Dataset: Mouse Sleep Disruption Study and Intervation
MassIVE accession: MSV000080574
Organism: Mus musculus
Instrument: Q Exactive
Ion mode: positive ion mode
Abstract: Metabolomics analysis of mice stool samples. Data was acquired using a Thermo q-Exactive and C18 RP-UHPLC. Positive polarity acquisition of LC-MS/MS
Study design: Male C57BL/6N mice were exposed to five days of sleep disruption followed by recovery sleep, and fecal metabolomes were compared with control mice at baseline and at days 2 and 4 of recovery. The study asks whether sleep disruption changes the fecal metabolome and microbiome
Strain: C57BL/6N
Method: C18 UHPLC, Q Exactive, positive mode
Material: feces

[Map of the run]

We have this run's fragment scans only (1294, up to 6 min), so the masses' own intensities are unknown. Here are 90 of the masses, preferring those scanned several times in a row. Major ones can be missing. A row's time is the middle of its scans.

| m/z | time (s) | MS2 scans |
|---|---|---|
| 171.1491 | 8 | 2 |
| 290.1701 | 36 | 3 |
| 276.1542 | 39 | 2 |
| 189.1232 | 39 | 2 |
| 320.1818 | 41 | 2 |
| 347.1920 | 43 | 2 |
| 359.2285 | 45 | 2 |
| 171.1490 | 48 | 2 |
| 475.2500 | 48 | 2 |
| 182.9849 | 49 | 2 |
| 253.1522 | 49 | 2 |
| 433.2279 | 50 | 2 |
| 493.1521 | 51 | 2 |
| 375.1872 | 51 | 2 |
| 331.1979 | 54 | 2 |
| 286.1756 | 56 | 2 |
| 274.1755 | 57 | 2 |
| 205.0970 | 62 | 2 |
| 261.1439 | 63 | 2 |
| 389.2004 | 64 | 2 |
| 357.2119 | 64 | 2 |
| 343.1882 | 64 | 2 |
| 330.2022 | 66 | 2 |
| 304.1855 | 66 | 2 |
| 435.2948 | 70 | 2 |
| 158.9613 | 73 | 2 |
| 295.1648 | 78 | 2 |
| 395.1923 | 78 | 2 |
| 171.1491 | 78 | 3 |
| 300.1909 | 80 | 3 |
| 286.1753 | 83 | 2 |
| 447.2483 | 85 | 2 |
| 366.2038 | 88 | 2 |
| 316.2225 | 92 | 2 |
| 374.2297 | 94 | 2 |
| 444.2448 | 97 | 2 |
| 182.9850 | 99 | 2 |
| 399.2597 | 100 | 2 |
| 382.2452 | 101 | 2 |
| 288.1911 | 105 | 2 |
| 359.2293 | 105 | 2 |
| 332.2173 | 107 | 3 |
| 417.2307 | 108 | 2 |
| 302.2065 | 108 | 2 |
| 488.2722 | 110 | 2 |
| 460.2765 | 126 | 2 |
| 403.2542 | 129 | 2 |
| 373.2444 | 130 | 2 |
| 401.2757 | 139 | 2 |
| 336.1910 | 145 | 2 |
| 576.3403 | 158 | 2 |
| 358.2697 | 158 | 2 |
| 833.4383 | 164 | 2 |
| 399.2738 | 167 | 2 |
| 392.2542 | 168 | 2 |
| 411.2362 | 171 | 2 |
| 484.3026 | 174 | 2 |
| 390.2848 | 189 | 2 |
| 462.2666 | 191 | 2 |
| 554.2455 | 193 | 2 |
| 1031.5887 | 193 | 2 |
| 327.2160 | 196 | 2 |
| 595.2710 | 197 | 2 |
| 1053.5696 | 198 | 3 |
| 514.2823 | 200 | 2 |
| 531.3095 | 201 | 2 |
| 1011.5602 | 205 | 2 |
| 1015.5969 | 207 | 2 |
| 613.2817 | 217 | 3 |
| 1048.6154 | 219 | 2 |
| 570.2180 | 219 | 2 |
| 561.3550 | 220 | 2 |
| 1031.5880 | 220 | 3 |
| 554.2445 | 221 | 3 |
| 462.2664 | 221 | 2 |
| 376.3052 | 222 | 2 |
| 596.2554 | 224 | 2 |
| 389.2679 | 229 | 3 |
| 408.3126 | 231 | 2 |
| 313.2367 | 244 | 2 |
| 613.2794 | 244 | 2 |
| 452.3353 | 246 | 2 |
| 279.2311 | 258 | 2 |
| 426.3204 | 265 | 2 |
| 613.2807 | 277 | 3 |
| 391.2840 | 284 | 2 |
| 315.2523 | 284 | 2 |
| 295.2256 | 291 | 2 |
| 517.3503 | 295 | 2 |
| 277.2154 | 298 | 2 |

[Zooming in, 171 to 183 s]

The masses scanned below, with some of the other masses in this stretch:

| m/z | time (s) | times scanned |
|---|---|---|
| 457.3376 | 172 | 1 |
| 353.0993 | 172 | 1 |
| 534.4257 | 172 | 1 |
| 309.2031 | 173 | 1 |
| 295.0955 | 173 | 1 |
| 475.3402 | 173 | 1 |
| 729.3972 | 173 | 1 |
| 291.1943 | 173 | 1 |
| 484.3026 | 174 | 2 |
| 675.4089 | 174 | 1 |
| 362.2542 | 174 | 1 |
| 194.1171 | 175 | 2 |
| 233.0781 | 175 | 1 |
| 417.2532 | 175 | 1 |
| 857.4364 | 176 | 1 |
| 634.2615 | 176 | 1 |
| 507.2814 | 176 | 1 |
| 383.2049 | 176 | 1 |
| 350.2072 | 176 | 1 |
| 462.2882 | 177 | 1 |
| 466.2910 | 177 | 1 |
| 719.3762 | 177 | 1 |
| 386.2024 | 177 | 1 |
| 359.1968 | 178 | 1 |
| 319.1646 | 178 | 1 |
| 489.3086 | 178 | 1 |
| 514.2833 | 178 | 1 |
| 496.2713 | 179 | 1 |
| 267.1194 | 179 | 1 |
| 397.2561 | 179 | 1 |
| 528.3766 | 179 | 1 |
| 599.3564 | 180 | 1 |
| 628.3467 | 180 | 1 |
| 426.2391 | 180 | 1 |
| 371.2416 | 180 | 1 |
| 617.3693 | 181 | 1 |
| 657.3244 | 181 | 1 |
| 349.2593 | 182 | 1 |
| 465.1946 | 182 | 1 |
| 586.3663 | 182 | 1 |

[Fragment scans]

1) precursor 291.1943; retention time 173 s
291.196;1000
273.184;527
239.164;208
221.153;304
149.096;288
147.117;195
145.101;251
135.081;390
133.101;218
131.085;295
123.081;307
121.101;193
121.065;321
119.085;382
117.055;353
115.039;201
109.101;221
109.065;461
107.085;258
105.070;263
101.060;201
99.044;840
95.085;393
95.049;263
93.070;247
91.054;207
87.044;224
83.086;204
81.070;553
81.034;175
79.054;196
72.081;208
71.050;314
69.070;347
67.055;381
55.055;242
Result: Precursor ion composition C18H27O3+; no structure assigned.
Assigned peaks:
  291.196 = C18H27O3+ precursor
  273.184 = C18H25O2+ (loss of H2O)
  239.164 = C14H23O3+ (loss of C4H4)
  221.153 = C14H21O2+ (loss of C4H6O)
  149.096 = C10H13O+
  147.117 = C11H15+
  145.101 = C11H13+
  135.081 = C9H11O+
  133.101 = C10H13+
  131.085 = C10H11+
  123.081 = C8H11O+
  121.101 = C9H13+
  121.065 = C8H9O+
  119.085 = C9H11+
  117.055 = C5H9O3+
  115.039 = C5H7O3+
  109.101 = C8H13+
  109.065 = C7H9O+
  107.085 = C8H11+
  105.070 = C8H9+
  101.060 = C5H9O2+
  99.044 = C5H7O2+
  95.085 = C7H11+
  95.049 = C6H7O+
  93.070 = C7H9+
  91.054 = C7H7+
  87.044 = C4H7O2+
  83.086 = C6H11+
  81.070 = C6H9+
  81.034 = C5H5O+
  79.054 = C6H7+
  71.050 = C4H7O+
  69.070 = C5H9+
  67.055 = C5H7+
  55.055 = C4H7+

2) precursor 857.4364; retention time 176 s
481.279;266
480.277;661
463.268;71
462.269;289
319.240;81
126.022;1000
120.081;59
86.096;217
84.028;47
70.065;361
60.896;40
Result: Low-mass fragments fit 120.081 C8H10N+, 86.096 C5H12N+, 70.065 C4H8N+.

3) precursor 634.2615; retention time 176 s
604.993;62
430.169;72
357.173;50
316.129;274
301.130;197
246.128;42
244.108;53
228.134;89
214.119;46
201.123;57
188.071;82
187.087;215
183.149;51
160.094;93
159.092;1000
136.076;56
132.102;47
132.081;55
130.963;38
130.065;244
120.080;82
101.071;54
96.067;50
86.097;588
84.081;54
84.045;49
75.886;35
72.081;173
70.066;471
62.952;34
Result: Low-mass fragments fit 159.092 C10H11N2+, 136.076 C8H10NO+, 132.081 C9H10N+, 130.065 C9H8N+, 120.080 C8H10N+, 101.071 C4H9N2O+, 86.097 C5H12N+, 84.081 C5H10N+, 72.081 C4H10N+, 70.066 C4H8N+.

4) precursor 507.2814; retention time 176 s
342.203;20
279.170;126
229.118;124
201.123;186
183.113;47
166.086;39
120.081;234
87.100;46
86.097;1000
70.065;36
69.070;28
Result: Ion C25H39N4O7+, likely [M+H]+ of C25H38N4O7; structure open. Confidence 0.97.
Assigned peaks:
  279.170 = C15H23N2O3+
  229.118 = C10H17N2O4+
  201.123 = C9H17N2O3+
  183.113 = C9H15N2O2+
  120.081 = C8H10N+
  86.097 = C5H12N+

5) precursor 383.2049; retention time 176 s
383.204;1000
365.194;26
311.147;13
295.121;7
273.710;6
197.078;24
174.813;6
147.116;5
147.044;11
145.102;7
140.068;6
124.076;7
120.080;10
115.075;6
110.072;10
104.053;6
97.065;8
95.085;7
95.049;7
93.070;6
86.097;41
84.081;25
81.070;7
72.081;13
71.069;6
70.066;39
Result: Precursor loses H2O to 365.194. Low-mass fragments fit 147.116 C11H15+, 145.102 C11H13+, 124.076 C7H10NO+, 120.080 C8H10N+, 97.065 C6H9O+, 95.085 C7H11+, 93.070 C7H9+, 86.097 C5H12N+, 84.081 C5H10N+, 81.070 C6H9+, 72.081 C4H10N+, 70.066 C4H8N+.

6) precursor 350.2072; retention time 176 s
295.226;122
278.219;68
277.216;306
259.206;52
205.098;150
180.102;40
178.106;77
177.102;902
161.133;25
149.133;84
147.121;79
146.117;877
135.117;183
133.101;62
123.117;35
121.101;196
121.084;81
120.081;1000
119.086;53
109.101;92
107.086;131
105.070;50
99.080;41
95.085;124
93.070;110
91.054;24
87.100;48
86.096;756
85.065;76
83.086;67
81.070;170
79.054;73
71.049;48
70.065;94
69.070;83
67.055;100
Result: Ion C18H28N3O4+, likely [M+H]+ of C18H27N3O4; structure open. Confidence 0.88.
Candidates for C18H27N3O4 [M+H]+, with the chance of each:
  CCC(C)C(NC(=O)C(Cc1ccccc1)NC(=O)CN)C(=O)OC (in silico): 0.06
  COC(=O)C(CC(C)C)NC(=O)C(Cc1ccccc1)NC(=O)CN: 0.05
  none of these: 0.89
Assigned peaks:
  277.216 = C16H27N3O+•
  205.098 = C11H13N2O2+
  177.102 = C10H13N2O+
  149.133 = C11H17+
  146.117 = C7H16NO2+
  135.117 = C10H15+
  133.101 = C10H13+
  121.101 = C9H13+
  120.081 = C8H10N+
  119.086 = C9H11+
  109.101 = C8H13+
  107.086 = C8H11+
  105.070 = C8H9+
  99.080 = C6H11O+
  95.085 = C7H11+
  93.070 = C7H9+
  86.096 = C5H12N+
  85.065 = C5H9O+
  83.086 = C6H11+
  81.070 = C6H9+
  79.054 = C6H7+
  71.049 = C4H7O+
  70.065 = C4H8N+
  69.070 = C5H9+
  67.055 = C5H7+

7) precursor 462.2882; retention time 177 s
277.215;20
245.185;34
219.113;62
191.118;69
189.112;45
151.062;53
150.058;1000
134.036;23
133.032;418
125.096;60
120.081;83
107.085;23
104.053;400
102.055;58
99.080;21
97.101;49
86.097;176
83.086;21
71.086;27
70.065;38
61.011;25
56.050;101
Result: Ion formula probably C23H44NO6S+. Confidence 0.72.
Assigned peaks:
  189.112 = C9H17O4+
  150.058 = C5H12NO2S+
  133.032 = C5H9O2S+
  125.096 = C8H13O+
  120.081 = C8H10N+
  104.053 = C4H10NS+
  102.055 = C4H8NO2+
  97.101 = C7H13+
  86.097 = C5H12N+
  56.050 = C3H6N+

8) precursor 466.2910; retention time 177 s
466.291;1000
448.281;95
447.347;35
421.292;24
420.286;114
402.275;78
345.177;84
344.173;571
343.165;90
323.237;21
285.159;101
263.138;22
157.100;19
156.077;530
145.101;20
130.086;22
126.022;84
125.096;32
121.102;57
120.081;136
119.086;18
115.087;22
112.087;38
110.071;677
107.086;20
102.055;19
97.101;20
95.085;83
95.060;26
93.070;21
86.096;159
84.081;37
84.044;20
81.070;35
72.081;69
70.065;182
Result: Ion C24H40N3O6+, likely [M+H]+ of C24H39N3O6; structure open. Confidence 0.72. Likely class: Carboxylic acids and derivatives. This scan alone may not settle the call.
Assigned peaks:
  466.291 = C24H40N3O6+ precursor
  448.281 = C24H38N3O5+ (loss of H2O)
  420.286 = C23H38N3O4+ (loss of CH2O2)
  402.275 = C23H36N3O3+ (loss of CH2O2 + H2O)
  156.077 = C6H10N3O2+
  125.096 = C8H13O+
  121.102 = C9H13+
  120.081 = C8H10N+
  112.087 = C5H10N3+
  110.071 = C5H8N3+
  95.085 = C7H11+
  86.096 = C5H12N+
  84.081 = C5H10N+
  81.070 = C6H9+
  72.081 = C4H10N+
  70.065 = C4H8N+

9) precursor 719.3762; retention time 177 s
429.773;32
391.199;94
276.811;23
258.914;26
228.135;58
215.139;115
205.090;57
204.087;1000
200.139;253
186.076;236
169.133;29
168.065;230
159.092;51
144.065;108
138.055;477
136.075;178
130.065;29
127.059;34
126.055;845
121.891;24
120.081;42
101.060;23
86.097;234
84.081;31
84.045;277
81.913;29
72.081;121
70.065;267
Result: Ion formula probably C34H59N2O12S+. Confidence 0.50.
Assigned peaks:
  215.139 = C10H19N2O3+
  204.087 = C8H14NO5+
  186.076 = C8H12NO4+
  168.065 = C8H10NO3+
  159.092 = C10H11N2+
  144.065 = C6H10NO3+
  138.055 = C7H8NO2+
  136.075 = C8H10NO+
  126.055 = C6H8NO2+
  120.081 = C8H10N+
  86.097 = C5H12N+
  84.045 = C4H6NO+
  72.081 = C4H10N+
  70.065 = C4H8N+

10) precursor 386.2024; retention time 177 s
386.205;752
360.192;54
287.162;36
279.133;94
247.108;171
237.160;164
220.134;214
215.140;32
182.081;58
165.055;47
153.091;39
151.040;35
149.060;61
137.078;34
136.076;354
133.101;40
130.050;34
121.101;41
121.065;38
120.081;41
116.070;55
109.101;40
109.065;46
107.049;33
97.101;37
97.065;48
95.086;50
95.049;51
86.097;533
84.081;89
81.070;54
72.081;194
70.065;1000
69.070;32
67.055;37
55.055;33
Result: Low-mass fragments fit 116.070 C5H10NO2+, 86.097 C5H12N+, 84.081 C5H10N+, 81.070 C6H9+, 72.081 C4H10N+, 70.065 C4H8N+.

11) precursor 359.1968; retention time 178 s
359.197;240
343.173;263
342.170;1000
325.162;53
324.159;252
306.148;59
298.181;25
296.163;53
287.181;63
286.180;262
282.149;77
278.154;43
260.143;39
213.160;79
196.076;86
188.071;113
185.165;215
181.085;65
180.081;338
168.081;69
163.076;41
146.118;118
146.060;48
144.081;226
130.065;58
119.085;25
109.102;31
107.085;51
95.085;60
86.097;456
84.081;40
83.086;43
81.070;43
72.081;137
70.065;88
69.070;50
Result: Ion C20H27N2O4+, likely [M+H]+ of C20H26N2O4; structure open. Confidence 0.79.
Candidates for C20H26N2O4 [M+H]+, with the chance of each:
  O=C(O)CCCCCCCC1NC(C(=O)O)Cc2c1[nH]c1ccccc21 (in silico): 0.17
  none of these: 0.83
Assigned peaks:
  359.197 = C20H27N2O4+ precursor
  342.170 = C20H24NO4+ (loss of NH3)
  324.159 = C20H22NO3+ (loss of H2O + NH3)
  306.148 = C20H20NO2+ (loss of 2 H2O + NH3)
  296.163 = C19H22NO2+ (loss of CH5NO2)
  286.180 = C18H24NO2+ (loss of C2H3NO2)
  282.149 = C18H20NO2+ (loss of C2H7NO2)
  278.154 = C19H20NO+
  213.160 = C11H21N2O2+
  196.076 = C13H10NO+
  188.071 = C11H10NO2+
  185.165 = C10H21N2O+
  180.081 = C13H10N+
  168.081 = C12H10N+
  163.076 = C10H11O2+
  146.118 = C7H16NO2+
  146.060 = C9H8NO+
  144.081 = C10H10N+
  130.065 = C9H8N+
  107.085 = C8H11+
  95.085 = C7H11+
  86.097 = C5H12N+
  84.081 = C5H10N+
  83.086 = C6H11+
  81.070 = C6H9+
  72.081 = C4H10N+
  70.065 = C4H8N+
  69.070 = C5H9+

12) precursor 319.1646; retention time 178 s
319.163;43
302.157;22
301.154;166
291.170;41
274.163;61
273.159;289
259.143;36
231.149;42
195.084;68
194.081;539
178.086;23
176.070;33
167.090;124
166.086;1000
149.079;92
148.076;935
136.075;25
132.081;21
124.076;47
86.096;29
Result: Ion C17H23N2O4+, likely [M+H]+ of C17H22N2O4; structure open. Confidence 0.96.
Assigned peaks:
  319.163 = C17H23N2O4+ precursor
  301.154 = C17H21N2O3+ (loss of H2O)
  291.170 = C16H23N2O3+ (loss of CO)
  273.159 = C16H21N2O2+ (loss of CH2O2)
  231.149 = C14H19N2O+ (loss of C3H4O3)
  194.081 = C10H12NO3+
  166.086 = C9H12NO2+
  148.076 = C9H10NO+
  124.076 = C7H10NO+

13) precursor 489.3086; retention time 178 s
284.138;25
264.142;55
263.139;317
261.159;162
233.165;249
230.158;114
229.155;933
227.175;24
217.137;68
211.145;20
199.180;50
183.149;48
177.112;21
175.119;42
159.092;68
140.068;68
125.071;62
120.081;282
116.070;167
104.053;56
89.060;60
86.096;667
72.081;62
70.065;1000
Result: Ion formula probably C26H41N4O5+. This scan alone may not settle the call. Confidence 0.87.
Assigned peaks:
  263.139 = C14H19N2O3+
  261.159 = C15H21N2O2+
  233.165 = C14H21N2O+
  229.155 = C11H21N2O3+
  199.180 = C11H23N2O+
  183.149 = C10H19N2O+
  175.119 = C6H15N4O2+
  159.092 = C10H11N2+
  125.071 = C6H9N2O+
  120.081 = C8H10N+
  116.070 = C5H10NO2+
  86.096 = C5H12N+
  72.081 = C4H10N+
  70.065 = C4H8N+

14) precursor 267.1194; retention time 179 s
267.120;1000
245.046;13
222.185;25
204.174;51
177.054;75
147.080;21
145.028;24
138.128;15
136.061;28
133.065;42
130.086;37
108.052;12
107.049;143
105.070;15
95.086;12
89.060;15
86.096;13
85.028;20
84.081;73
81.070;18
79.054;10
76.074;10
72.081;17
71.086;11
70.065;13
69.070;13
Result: Low-mass fragments fit 105.070 C8H9+, 95.086 C7H11+, 89.060 C4H9O2+, 85.028 C4H5O2+, 81.070 C6H9+, 79.054 C6H7+, 72.081 C4H10N+, 71.086 C5H11+, 70.065 C4H8N+, 69.070 C5H9+.

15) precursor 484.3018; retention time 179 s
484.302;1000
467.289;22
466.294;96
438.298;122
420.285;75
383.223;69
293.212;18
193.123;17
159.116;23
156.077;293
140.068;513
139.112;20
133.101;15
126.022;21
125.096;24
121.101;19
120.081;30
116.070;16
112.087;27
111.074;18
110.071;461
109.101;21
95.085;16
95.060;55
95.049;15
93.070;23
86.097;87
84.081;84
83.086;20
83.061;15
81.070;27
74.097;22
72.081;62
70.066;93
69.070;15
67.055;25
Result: Ion C24H42N3O7+, likely [M+H]+ of C24H41N3O7; structure open. This scan alone may not settle the call. Confidence 0.71.
Assigned peaks:
  484.302 = C24H42N3O7+ precursor
  438.298 = C23H40N3O5+ (loss of CH2O2)
  420.285 = C23H38N3O4+ (loss of CH2O2 + H2O)
  159.116 = C12H15+
  156.077 = C6H10N3O2+
  125.096 = C8H13O+
  120.081 = C8H10N+
  112.087 = C5H10N3+
  110.071 = C5H8N3+
  109.101 = C8H13+
  95.060 = C5H7N2+
  93.070 = C7H9+
  86.097 = C5H12N+
  84.081 = C5H10N+
  81.070 = C6H9+
  74.097 = C4H12N+
  72.081 = C4H10N+
  70.066 = C4H8N+
  67.055 = C5H7+

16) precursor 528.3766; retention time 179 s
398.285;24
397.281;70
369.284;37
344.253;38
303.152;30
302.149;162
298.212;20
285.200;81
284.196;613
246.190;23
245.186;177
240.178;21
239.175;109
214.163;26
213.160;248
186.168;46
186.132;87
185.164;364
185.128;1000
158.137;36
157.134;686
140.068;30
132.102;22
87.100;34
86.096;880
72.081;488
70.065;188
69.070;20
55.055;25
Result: Ion C26H50N5O6+, likely [M+H]+ of C26H49N5O6; structure open. Confidence 0.99.
Assigned peaks:
  397.281 = C20H37N4O4+
  284.196 = C14H26N3O3+
  245.186 = C12H25N2O3+
  239.175 = C13H23N2O2+
  213.160 = C11H21N2O2+
  185.164 = C10H21N2O+
  185.128 = C9H17N2O2+
  157.134 = C8H17N2O+
  86.096 = C5H12N+
  72.081 = C4H10N+
  70.065 = C4H8N+

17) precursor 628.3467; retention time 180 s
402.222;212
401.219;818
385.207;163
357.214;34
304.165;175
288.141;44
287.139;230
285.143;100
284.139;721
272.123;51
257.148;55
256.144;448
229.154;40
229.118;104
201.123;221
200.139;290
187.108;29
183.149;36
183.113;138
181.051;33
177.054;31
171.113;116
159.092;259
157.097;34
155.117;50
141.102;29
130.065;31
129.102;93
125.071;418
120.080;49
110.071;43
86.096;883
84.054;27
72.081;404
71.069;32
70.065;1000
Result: Low-mass fragments fit 159.092 C10H11N2+, 129.102 C6H13N2O+, 125.071 C6H9N2O+, 86.096 C5H12N+, 72.081 C4H10N+, 70.065 C4H8N+.

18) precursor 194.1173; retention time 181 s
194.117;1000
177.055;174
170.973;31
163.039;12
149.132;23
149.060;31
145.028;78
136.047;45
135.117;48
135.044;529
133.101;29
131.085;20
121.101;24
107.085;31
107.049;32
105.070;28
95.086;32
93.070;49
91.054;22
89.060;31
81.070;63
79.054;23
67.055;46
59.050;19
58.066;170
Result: Ion formula probably C11H16NO2+. Confidence 0.79.
Candidates for C11H16NO2 [M]+, with the chance of each:
  (4-carboxyphenyl)methyl-trimethylazanium, C[N+](C)(C)Cc1ccc(C(=O)O)cc1: 0.16
  none of these: 0.84
Assigned peaks:
  194.117 = C11H16NO2+ precursor
  149.060 = C9H9O2+ (loss of C2H7N)
  135.117 = C10H15+ (loss of CHNO2)
  135.044 = C8H7O2+ (loss of C3H9N)
  133.101 = C10H13+ (loss of CH3NO2)
  121.101 = C9H13+ (loss of C2H3NO2)
  107.085 = C8H11+ (loss of C3H5NO2)
  107.049 = C7H7O+ (loss of C4H9NO)
  105.070 = C8H9+ (loss of C3H7NO2)
  95.086 = C7H11+ (loss of C4H5NO2)
  93.070 = C7H9+
  91.054 = C7H7+
  81.070 = C6H9+
  79.054 = C6H7+
  67.055 = C5H7+
  58.066 = C3H8N+

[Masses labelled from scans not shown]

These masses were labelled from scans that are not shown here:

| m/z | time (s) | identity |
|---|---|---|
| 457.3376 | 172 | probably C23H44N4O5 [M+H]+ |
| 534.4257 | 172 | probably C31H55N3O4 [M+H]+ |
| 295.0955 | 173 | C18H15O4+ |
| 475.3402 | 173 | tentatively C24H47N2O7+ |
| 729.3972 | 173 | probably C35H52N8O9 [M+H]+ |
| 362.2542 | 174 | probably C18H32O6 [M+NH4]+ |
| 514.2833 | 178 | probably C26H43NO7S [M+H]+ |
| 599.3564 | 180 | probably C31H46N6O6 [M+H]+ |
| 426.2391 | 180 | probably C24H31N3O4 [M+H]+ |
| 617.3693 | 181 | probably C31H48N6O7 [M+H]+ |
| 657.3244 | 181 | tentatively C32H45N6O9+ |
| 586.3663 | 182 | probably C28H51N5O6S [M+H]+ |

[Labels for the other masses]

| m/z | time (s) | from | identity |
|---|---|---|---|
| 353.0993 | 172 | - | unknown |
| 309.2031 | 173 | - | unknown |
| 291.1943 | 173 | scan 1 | C18H27O3+ |
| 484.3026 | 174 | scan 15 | probably C24H41N3O7 [M+H]+ |
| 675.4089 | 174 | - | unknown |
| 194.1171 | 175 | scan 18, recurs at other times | tentatively C11H16NO2+ (perhaps background, or a peak's tail) |
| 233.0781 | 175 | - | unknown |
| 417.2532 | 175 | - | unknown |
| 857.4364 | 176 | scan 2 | unknown |
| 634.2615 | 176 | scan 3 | unknown |
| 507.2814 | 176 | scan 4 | probably C25H38N4O7 [M+H]+ |
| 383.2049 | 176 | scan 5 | unknown |
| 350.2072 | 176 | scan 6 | probably C18H27N3O4 [M+H]+ |
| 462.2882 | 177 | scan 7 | tentatively C23H44NO6S+ |
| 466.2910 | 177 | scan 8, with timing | probably [M+H-H2O]+ of the molecule that gives 484.3026 (C24H41N3O7) |
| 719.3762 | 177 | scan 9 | tentatively C34H59N2O12S+ |
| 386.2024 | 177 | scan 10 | unknown |
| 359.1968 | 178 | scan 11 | probably C20H26N2O4 [M+H]+ |
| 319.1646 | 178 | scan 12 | probably C17H22N2O4 [M+H]+ |
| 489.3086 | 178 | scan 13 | tentatively C26H41N4O5+ |
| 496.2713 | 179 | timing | probably [M+H-H2O]+ of the molecule that gives 514.2833 (C26H43NO7S) |
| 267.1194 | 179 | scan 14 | unknown |
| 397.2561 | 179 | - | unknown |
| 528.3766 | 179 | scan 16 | probably C26H49N5O6 [M+H]+ |
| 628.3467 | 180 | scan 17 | unknown |
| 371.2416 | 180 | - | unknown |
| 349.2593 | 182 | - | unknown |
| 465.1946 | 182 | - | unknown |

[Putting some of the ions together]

- At 174 s, 2 masses probably come from one molecule, C24H41N3O7: 484.3026 [M+H]+ and 466.2910 [M+H-H2O]+.
- At 178 s, 2 masses probably come from one molecule, C26H43NO7S: 514.2833 [M+H]+ and 496.2713 [M+H-H2O]+.